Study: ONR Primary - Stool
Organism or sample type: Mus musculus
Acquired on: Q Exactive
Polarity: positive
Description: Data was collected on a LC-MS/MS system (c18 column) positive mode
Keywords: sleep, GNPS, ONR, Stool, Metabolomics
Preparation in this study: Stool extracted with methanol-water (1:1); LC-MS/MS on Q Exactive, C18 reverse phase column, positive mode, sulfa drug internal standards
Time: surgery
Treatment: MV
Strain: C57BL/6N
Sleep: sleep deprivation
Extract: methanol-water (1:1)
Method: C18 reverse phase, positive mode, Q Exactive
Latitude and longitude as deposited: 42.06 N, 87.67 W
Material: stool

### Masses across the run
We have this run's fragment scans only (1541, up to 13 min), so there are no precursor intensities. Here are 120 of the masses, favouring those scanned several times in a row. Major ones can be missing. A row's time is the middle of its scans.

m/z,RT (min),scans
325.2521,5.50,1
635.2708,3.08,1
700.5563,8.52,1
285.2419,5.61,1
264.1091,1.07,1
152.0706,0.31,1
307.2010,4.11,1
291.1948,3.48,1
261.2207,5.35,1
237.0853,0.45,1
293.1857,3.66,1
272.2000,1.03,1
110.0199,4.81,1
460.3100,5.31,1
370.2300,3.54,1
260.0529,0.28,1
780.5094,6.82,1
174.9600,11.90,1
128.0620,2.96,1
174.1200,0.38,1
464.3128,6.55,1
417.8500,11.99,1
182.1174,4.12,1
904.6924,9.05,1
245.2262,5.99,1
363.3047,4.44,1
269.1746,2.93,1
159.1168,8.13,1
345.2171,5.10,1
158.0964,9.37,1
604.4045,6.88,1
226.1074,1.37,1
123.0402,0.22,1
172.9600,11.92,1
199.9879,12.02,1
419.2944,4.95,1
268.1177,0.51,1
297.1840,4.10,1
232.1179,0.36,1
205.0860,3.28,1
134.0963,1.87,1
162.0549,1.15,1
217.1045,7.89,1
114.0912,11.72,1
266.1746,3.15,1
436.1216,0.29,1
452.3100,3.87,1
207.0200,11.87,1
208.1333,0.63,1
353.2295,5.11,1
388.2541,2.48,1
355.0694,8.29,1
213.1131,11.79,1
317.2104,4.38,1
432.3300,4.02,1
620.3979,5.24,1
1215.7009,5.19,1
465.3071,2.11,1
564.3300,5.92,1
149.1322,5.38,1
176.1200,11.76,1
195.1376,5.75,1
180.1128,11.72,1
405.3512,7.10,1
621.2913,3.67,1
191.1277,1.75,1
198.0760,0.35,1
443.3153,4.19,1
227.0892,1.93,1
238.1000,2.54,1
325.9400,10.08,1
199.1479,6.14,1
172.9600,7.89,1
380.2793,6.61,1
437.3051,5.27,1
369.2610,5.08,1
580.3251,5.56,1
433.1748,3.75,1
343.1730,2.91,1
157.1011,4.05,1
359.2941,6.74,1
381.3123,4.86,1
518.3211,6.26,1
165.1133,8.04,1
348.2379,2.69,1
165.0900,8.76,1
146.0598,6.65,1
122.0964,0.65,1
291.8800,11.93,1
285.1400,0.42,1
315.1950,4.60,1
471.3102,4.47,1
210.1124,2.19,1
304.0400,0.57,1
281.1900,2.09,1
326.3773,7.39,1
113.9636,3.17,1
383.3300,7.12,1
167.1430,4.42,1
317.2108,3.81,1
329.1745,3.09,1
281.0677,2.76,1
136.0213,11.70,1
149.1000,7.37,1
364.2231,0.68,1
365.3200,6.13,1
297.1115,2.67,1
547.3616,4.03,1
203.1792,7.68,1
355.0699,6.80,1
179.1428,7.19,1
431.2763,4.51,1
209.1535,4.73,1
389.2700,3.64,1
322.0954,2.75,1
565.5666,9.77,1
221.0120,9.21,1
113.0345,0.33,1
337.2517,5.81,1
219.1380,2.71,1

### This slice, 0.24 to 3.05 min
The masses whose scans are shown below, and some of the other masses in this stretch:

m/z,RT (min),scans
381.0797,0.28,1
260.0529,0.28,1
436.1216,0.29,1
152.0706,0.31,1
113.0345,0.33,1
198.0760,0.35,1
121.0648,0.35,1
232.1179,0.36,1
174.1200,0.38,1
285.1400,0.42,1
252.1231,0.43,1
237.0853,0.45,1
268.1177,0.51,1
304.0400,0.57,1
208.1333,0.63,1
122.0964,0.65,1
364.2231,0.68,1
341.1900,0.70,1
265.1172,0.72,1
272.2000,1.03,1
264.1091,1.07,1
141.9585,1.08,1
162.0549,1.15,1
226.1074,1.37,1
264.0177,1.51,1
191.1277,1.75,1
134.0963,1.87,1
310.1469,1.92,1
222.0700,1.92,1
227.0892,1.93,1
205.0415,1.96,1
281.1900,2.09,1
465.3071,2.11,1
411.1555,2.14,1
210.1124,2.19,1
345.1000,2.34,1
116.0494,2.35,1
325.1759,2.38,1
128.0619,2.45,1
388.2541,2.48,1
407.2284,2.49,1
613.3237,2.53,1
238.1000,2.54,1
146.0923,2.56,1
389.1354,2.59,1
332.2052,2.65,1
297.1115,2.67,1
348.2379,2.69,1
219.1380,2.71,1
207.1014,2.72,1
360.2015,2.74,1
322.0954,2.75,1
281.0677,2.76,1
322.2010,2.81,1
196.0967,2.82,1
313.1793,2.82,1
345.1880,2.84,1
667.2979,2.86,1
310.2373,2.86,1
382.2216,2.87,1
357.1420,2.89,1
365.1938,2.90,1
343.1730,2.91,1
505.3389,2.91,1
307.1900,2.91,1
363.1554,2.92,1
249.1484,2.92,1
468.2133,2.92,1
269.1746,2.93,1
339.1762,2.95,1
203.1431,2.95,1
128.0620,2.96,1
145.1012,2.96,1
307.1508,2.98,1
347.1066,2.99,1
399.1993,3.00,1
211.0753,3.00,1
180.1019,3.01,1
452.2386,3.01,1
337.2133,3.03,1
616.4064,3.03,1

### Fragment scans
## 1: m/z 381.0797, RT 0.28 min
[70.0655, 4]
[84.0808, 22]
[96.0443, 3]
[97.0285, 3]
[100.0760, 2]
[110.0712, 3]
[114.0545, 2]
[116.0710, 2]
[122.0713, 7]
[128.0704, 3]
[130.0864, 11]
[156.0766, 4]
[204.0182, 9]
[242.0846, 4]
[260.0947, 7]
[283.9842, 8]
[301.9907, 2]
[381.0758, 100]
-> Small ions: 156.0766 C6H10N3O2+, 130.0864 C6H12NO2+, 128.0704 C6H10NO2+, 122.0713 C6H8N3+, 116.0710 C5H10NO2+, 114.0545 C5H8NO2+, 110.0712 C5H8N3+, 100.0760 C5H10NO+, 97.0285 C5H5O2+, 96.0443 C5H6NO+, 84.0808 C5H10N+, 70.0655 C4H8N+.

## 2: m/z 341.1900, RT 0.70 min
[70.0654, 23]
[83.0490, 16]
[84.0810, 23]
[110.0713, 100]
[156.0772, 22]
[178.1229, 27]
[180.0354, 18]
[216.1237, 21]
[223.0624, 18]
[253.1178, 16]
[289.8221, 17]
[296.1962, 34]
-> Small ions: 110.0713 C5H8N3+, 84.0810 C5H10N+, 83.0490 C5H7O+, 70.0654 C4H8N+.

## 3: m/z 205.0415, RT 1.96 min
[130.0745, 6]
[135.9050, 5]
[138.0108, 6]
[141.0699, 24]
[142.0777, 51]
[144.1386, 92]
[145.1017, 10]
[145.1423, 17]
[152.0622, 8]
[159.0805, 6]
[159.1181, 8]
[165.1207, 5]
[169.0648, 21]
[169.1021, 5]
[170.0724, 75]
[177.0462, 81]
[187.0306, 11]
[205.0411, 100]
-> Ion formula probably C12H10ClO+. This ion alone may not settle the call.
Peak assignments:
205.0411: precursor
187.0306: C12H8Cl+ (H2O lost)
177.0462: C11H10Cl+ (CO lost)
170.0724: C12H10O+•
169.0648: C12H9O+ (HCl lost)
142.0777: C11H10+•
141.0699: C11H9+ (CHClO lost)

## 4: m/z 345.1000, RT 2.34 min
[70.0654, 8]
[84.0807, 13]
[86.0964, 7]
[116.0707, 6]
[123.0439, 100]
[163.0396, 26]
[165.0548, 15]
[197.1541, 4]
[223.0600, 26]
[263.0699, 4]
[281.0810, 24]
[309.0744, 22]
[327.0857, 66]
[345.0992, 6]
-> Small ions: 123.0439 C7H7O2+, 116.0707 C5H10NO2+, 86.0964 C5H12N+, 84.0807 C5H10N+, 70.0654 C4H8N+.

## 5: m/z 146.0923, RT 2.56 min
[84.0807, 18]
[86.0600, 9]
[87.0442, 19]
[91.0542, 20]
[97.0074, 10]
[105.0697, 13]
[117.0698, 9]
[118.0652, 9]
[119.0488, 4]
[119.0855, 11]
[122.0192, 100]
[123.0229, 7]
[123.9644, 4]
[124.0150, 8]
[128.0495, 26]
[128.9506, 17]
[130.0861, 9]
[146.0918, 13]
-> Ion formula probably C5H12N3O2+. This spectrum alone may not be enough to confirm it.

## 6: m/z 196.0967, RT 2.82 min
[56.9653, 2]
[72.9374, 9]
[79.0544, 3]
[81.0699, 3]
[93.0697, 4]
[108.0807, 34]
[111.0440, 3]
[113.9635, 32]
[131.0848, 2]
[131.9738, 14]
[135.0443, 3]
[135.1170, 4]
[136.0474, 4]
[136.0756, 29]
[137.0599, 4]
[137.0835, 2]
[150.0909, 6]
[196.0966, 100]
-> Likely formula C10H13NO3 ([M+H]+, ion C10H14NO3+).
Peak assignments:
196.0966: precursor
150.0909: C9H12NO+ (CH2O2 lost)
137.0599: C8H9O2+ (C2H5NO lost)
136.0756: C8H10NO+ (C2H4O2 lost)
135.0443: C8H7O2+ (C2H7NO lost)
111.0440: C6H7O2+ (C4H7NO lost)
108.0807: C7H10N+ (C3H4O3 lost)
93.0697: C7H9+
81.0699: C6H9+
79.0544: C6H7+
Structure candidates for C10H13NO3 [M+H]+, most likely first:
3-(5-formyl-2,4-dimethyl-1H-pyrrol-3-yl)propanoic acid, Cc1[nH]c(C=O)c(C)c1CCC(=O)O: 0.50
methyl 3-(2-formyl-4-methyl-1H-pyrrol-3-yl)propanoate, COC(=O)CCc1c(C)c[nH]c1C=O: 0.07
3-(4-ethyl-5-formyl-1H-pyrrol-3-yl)propanoic acid, CCc1c(CCC(=O)O)c[nH]c1C=O: 0.06
other: 0.37

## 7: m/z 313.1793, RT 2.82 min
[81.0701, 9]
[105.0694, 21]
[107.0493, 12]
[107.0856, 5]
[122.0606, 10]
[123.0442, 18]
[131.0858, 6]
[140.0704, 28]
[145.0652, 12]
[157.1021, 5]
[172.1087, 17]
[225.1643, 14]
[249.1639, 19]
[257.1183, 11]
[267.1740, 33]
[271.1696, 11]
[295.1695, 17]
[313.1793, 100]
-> Precursor loses H2O to 295.1695, C2H2O to 271.1696, CH2O2 to 267.1740, CH2O2 + H2O to 249.1639. Small ions: 131.0858 C10H11+, 123.0442 C7H7O2+, 122.0606 C7H8NO+, 107.0856 C8H11+, 107.0493 C7H7O+, 105.0694 C8H9+, 81.0701 C6H9+.

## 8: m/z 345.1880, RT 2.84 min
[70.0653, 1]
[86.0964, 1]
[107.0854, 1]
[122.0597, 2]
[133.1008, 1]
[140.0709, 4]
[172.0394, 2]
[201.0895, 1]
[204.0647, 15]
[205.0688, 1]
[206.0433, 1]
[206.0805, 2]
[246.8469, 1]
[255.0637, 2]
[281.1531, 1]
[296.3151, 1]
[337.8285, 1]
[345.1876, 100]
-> Small ions: 140.0709 C7H10NO2+, 86.0964 C5H12N+.

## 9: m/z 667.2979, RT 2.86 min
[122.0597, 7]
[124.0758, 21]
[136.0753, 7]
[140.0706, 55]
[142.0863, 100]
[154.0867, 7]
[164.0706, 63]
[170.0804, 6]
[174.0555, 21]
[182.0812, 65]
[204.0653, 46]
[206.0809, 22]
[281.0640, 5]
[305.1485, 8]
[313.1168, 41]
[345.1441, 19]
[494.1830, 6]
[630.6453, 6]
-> Small ions: 154.0867 C8H12NO2+, 142.0863 C7H12NO2+, 140.0706 C7H10NO2+, 124.0758 C7H10NO+, 122.0597 C7H8NO+.

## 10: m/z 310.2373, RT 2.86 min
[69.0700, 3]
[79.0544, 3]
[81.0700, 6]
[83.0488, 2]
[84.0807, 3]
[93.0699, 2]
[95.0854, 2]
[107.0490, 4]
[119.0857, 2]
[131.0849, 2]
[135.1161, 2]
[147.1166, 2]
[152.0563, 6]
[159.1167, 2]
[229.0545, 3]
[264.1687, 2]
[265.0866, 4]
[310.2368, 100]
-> Ion formula probably C18H32NO3+.
Peak assignments:
310.2368: precursor
159.1167: C12H15+
147.1166: C11H15+
135.1161: C10H15+
131.0849: C10H11+
119.0857: C9H11+
107.0490: C7H7O+
95.0854: C7H11+
93.0699: C7H9+
84.0807: C5H10N+
83.0488: C5H7O+
81.0700: C6H9+
79.0544: C6H7+
69.0700: C5H9+

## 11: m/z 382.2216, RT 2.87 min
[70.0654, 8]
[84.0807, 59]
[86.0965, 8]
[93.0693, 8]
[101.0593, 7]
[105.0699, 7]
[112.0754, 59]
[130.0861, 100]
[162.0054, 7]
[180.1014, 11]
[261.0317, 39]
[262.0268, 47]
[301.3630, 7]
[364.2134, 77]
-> Small ions: 130.0861 C6H12NO2+, 112.0754 C6H10NO+, 105.0699 C8H9+, 93.0693 C7H9+, 86.0965 C5H12N+, 84.0807 C5H10N+, 70.0654 C4H8N+.

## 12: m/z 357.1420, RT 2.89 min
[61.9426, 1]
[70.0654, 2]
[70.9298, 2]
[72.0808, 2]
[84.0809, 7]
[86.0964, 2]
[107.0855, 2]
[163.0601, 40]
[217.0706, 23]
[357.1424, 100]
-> Candidate ion formulas, none certain: C17H22N2NaO5+, score 0.18. Small ions: 163.0601 C6H11O5+, 86.0964 C5H12N+, 84.0809 C5H10N+, 72.0808 C4H10N+, 70.0654 C4H8N+.

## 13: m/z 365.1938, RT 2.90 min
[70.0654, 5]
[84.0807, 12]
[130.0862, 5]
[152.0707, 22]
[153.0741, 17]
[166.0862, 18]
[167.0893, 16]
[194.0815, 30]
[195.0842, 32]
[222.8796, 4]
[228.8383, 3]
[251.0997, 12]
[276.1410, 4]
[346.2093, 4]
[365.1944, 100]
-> Small ions: 152.0707 C8H10NO2+, 130.0862 C6H12NO2+, 84.0807 C5H10N+, 70.0654 C4H8N+.

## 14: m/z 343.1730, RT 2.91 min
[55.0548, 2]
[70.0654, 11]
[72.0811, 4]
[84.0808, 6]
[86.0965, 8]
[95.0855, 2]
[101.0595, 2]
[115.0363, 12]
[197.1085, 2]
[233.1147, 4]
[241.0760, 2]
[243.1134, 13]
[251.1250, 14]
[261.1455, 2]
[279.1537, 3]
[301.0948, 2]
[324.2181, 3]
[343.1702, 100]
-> Small ions: 101.0595 C5H9O2+, 95.0855 C7H11+, 86.0965 C5H12N+, 84.0808 C5H10N+, 72.0811 C4H10N+, 70.0654 C4H8N+, 55.0548 C4H7+.

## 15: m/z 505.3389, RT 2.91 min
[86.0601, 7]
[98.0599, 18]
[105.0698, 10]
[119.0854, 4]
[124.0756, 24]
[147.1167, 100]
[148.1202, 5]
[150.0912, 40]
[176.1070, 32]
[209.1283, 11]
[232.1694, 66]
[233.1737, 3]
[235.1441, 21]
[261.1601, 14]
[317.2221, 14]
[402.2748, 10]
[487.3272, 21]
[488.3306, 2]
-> Candidate ion formulas, none certain: C27H45N4O5+, score 0.21. Precursor loses H2O to 487.3272. Small ions: 150.0912 C9H12NO+, 147.1167 C11H15+, 124.0756 C7H10NO+, 105.0698 C8H9+, 98.0599 C5H8NO+, 86.0601 C4H8NO+.

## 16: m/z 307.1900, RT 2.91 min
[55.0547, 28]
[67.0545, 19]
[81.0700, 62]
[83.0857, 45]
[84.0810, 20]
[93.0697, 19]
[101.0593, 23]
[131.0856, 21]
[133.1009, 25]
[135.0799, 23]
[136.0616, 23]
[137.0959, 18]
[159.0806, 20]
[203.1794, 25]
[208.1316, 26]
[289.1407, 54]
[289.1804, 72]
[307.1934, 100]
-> Precursor loses H2O to 289.1804. Small ions: 137.0959 C9H13O+, 133.1009 C10H13+, 131.0856 C10H11+, 93.0697 C7H9+, 84.0810 C5H10N+, 83.0857 C6H11+, 81.0700 C6H9+, 67.0545 C5H7+, 55.0547 C4H7+.

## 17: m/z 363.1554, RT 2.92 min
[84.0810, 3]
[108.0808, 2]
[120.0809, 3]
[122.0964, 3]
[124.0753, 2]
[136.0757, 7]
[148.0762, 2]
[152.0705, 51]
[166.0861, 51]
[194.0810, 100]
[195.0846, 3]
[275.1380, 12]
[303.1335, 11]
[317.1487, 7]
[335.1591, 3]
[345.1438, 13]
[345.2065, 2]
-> Ion formula probably C18H23N2O6+.
Peak assignments:
345.1438: C18H21N2O5+ (H2O lost)
317.1487: C17H21N2O4+ (CH2O2 lost)
303.1335: C16H19N2O4+ (C2H4O2 lost)
275.1380: C15H19N2O3+ (C3H4O3 lost)
194.0810: C10H12NO3+
166.0861: C9H12NO2+
152.0705: C8H10NO2+
136.0757: C8H10NO+

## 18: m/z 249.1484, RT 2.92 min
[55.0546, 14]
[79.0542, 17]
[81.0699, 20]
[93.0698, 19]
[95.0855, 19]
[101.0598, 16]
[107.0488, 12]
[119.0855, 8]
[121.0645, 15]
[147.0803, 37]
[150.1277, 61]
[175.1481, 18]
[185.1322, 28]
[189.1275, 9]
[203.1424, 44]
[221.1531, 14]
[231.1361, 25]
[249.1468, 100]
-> Precursor loses CO to 221.1531, CH2O2 to 203.1424, CH2O2 + H2O to 185.1322, C2H2O3 to 175.1481. Small ions: 121.0645 C8H9O+, 119.0855 C9H11+, 107.0488 C7H7O+, 101.0598 C5H9O2+, 95.0855 C7H11+, 93.0698 C7H9+, 81.0699 C6H9+, 79.0542 C6H7+, 55.0546 C4H7+.

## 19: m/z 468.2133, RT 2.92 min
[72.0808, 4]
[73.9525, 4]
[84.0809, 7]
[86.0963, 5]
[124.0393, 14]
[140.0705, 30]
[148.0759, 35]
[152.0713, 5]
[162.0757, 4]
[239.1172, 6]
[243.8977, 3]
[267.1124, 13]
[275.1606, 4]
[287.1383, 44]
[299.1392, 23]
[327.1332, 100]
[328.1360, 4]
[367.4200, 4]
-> Candidate ion formulas, none certain: C25H30N3O6+, score 0.13. Small ions: 140.0705 C7H10NO2+, 124.0393 C6H6NO2+, 84.0809 C5H10N+.

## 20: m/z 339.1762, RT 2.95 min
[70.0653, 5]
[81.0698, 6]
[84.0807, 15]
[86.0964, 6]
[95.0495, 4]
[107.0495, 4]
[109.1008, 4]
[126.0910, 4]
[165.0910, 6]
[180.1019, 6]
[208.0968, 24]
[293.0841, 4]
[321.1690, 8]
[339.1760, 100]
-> Small ions: 109.1008 C8H13+, 107.0495 C7H7O+, 95.0495 C6H7O+, 86.0964 C5H12N+, 84.0807 C5H10N+, 81.0698 C6H9+, 70.0653 C4H8N+.

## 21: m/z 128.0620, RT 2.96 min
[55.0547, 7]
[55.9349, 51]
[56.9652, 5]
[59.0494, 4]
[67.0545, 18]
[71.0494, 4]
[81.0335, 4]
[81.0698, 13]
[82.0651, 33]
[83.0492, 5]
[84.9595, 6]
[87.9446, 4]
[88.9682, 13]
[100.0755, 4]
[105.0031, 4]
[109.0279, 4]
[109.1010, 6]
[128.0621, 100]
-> Reads as inorganic or metal-containing ion. A better scan would help confirm this.

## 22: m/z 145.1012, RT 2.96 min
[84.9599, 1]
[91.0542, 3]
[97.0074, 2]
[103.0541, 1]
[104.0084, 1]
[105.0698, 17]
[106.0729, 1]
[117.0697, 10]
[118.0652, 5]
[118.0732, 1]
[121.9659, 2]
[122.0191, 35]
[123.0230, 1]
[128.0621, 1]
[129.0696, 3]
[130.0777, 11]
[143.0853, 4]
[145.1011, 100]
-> Composition C11H13+; not identified further.

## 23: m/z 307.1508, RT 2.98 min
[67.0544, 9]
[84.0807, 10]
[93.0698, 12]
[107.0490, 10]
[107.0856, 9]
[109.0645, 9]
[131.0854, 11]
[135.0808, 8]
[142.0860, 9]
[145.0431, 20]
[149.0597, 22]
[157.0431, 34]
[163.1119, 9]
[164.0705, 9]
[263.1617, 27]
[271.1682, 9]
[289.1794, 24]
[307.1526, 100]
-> Precursor loses CO2 to 263.1617. Small ions: 163.1119 C11H15O+, 142.0860 C7H12NO2+, 135.0808 C9H11O+, 131.0854 C10H11+, 109.0645 C7H9O+, 107.0856 C8H11+, 107.0490 C7H7O+, 93.0698 C7H9+, 84.0807 C5H10N+, 67.0544 C5H7+.

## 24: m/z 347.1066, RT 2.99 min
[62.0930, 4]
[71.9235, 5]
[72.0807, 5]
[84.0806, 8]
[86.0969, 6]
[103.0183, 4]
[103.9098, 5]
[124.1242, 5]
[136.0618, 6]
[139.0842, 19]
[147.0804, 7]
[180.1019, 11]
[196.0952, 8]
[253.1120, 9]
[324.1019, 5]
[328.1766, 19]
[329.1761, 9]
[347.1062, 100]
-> Small ions: 136.0618 C5H6N5+, 86.0969 C5H12N+, 84.0806 C5H10N+, 72.0807 C4H10N+.

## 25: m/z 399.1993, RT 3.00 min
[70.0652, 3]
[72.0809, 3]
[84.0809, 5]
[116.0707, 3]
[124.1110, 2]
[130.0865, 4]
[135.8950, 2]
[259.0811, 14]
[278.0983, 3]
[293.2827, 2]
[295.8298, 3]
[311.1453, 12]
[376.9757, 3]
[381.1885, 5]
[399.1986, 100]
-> Precursor loses H2O to 381.1885. Small ions: 130.0865 C6H12NO2+, 116.0707 C5H10NO2+, 84.0809 C5H10N+, 72.0809 C4H10N+, 70.0652 C4H8N+.

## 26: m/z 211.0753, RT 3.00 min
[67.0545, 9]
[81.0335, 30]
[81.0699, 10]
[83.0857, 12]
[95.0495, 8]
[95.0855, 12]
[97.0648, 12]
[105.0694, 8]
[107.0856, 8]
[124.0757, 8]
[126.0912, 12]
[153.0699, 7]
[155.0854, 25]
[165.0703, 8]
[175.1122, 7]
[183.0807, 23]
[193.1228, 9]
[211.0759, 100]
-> Precursor loses CO to 183.0807, CH2O2 to 165.0703. Small ions: 165.0703 C13H9+, 155.0854 C12H11+, 105.0694 C8H9+, 83.0857 C6H11+.

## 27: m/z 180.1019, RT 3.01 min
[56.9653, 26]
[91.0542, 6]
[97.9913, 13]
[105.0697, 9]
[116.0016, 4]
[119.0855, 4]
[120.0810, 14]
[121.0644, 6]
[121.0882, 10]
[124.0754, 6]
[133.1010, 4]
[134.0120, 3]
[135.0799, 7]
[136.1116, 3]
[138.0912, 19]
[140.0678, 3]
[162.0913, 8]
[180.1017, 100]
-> Composition C10H14NO2+; not identified further. A better scan would help confirm this.
Peak assignments:
180.1017: precursor
162.0913: C10H12NO+ (H2O lost)
138.0912: C8H12NO+ (C2H2O lost)
136.1116: C9H14N+ (CO2 lost)
135.0799: C9H11O+ (CH3NO lost)
124.0754: C7H10NO+ (C3H4O lost)
121.0882: C8H11N+•
121.0644: C8H9O+ (C2H5NO lost)
120.0810: C8H10N+ (C2H4O2 lost)
119.0855: C9H11+ (CH3NO2 lost)
105.0697: C8H9+ (C2H5NO2 lost)
91.0542: C7H7+ (C3H7NO2 lost)

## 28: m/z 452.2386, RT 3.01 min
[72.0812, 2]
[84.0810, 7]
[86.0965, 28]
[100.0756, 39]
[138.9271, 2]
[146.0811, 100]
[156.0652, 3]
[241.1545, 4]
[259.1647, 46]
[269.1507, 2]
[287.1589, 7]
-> Likely formula C22H33N3O7 ([M+H]+, ion C22H34N3O7+).
Peak assignments:
287.1589: C13H23N2O5+
259.1647: C12H23N2O4+
241.1545: C12H21N2O3+
146.0811: C6H12NO3+
100.0756: C5H10NO+
86.0965: C5H12N+
84.0810: C5H10N+

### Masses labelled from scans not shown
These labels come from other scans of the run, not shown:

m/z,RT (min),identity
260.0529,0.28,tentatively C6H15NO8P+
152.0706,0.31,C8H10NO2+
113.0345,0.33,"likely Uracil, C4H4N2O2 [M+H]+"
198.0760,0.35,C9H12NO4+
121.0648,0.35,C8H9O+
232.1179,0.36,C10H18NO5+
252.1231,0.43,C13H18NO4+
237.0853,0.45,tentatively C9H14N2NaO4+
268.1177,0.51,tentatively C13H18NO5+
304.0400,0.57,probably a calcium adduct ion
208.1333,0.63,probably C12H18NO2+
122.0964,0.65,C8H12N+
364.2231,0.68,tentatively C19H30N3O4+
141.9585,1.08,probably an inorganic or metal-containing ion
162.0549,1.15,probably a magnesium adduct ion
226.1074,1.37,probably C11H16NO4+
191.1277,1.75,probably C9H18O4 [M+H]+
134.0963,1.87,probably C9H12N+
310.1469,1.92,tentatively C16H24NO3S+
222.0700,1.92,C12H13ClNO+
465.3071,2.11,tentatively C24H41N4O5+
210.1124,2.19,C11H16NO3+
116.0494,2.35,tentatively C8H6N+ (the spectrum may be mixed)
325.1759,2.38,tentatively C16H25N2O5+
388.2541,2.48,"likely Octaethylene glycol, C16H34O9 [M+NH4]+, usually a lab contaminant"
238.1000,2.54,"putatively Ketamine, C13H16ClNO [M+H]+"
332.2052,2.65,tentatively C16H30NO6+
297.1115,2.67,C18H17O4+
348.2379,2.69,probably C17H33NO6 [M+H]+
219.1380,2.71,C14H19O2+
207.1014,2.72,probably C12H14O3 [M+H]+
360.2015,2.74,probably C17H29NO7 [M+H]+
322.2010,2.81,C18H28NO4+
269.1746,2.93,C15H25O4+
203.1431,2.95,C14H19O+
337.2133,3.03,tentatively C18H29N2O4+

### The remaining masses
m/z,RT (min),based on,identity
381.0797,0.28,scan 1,unknown
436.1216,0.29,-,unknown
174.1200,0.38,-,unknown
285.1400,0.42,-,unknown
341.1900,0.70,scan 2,unknown
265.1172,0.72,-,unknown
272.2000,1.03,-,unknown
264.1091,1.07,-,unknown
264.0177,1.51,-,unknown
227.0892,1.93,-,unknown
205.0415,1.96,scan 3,tentatively C12H10ClO+
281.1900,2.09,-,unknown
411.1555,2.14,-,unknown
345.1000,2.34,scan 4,unknown
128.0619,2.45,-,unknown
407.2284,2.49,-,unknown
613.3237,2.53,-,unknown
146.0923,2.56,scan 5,tentatively C5H12N3O2+
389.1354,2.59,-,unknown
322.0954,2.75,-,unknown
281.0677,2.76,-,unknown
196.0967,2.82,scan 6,probably C10H13NO3 [M+H]+
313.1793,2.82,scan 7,unknown
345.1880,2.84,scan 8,unknown
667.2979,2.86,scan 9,unknown
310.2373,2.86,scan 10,tentatively C18H32NO3+
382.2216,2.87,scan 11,unknown
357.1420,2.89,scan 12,unknown
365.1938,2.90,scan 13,unknown
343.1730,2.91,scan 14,unknown
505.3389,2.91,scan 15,unknown
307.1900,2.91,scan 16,unknown
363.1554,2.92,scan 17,tentatively C18H23N2O6+
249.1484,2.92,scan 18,unknown
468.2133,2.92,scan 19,unknown
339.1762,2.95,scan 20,unknown
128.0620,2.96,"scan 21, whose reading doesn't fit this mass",unknown
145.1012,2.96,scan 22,probably C11H13+
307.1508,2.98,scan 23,unknown
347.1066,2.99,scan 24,unknown
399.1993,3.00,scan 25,unknown
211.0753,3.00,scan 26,unknown
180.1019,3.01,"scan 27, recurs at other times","probably C10H14NO2+ (perhaps background, or a peak's tail)"
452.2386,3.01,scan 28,probably C22H33N3O7 [M+H]+
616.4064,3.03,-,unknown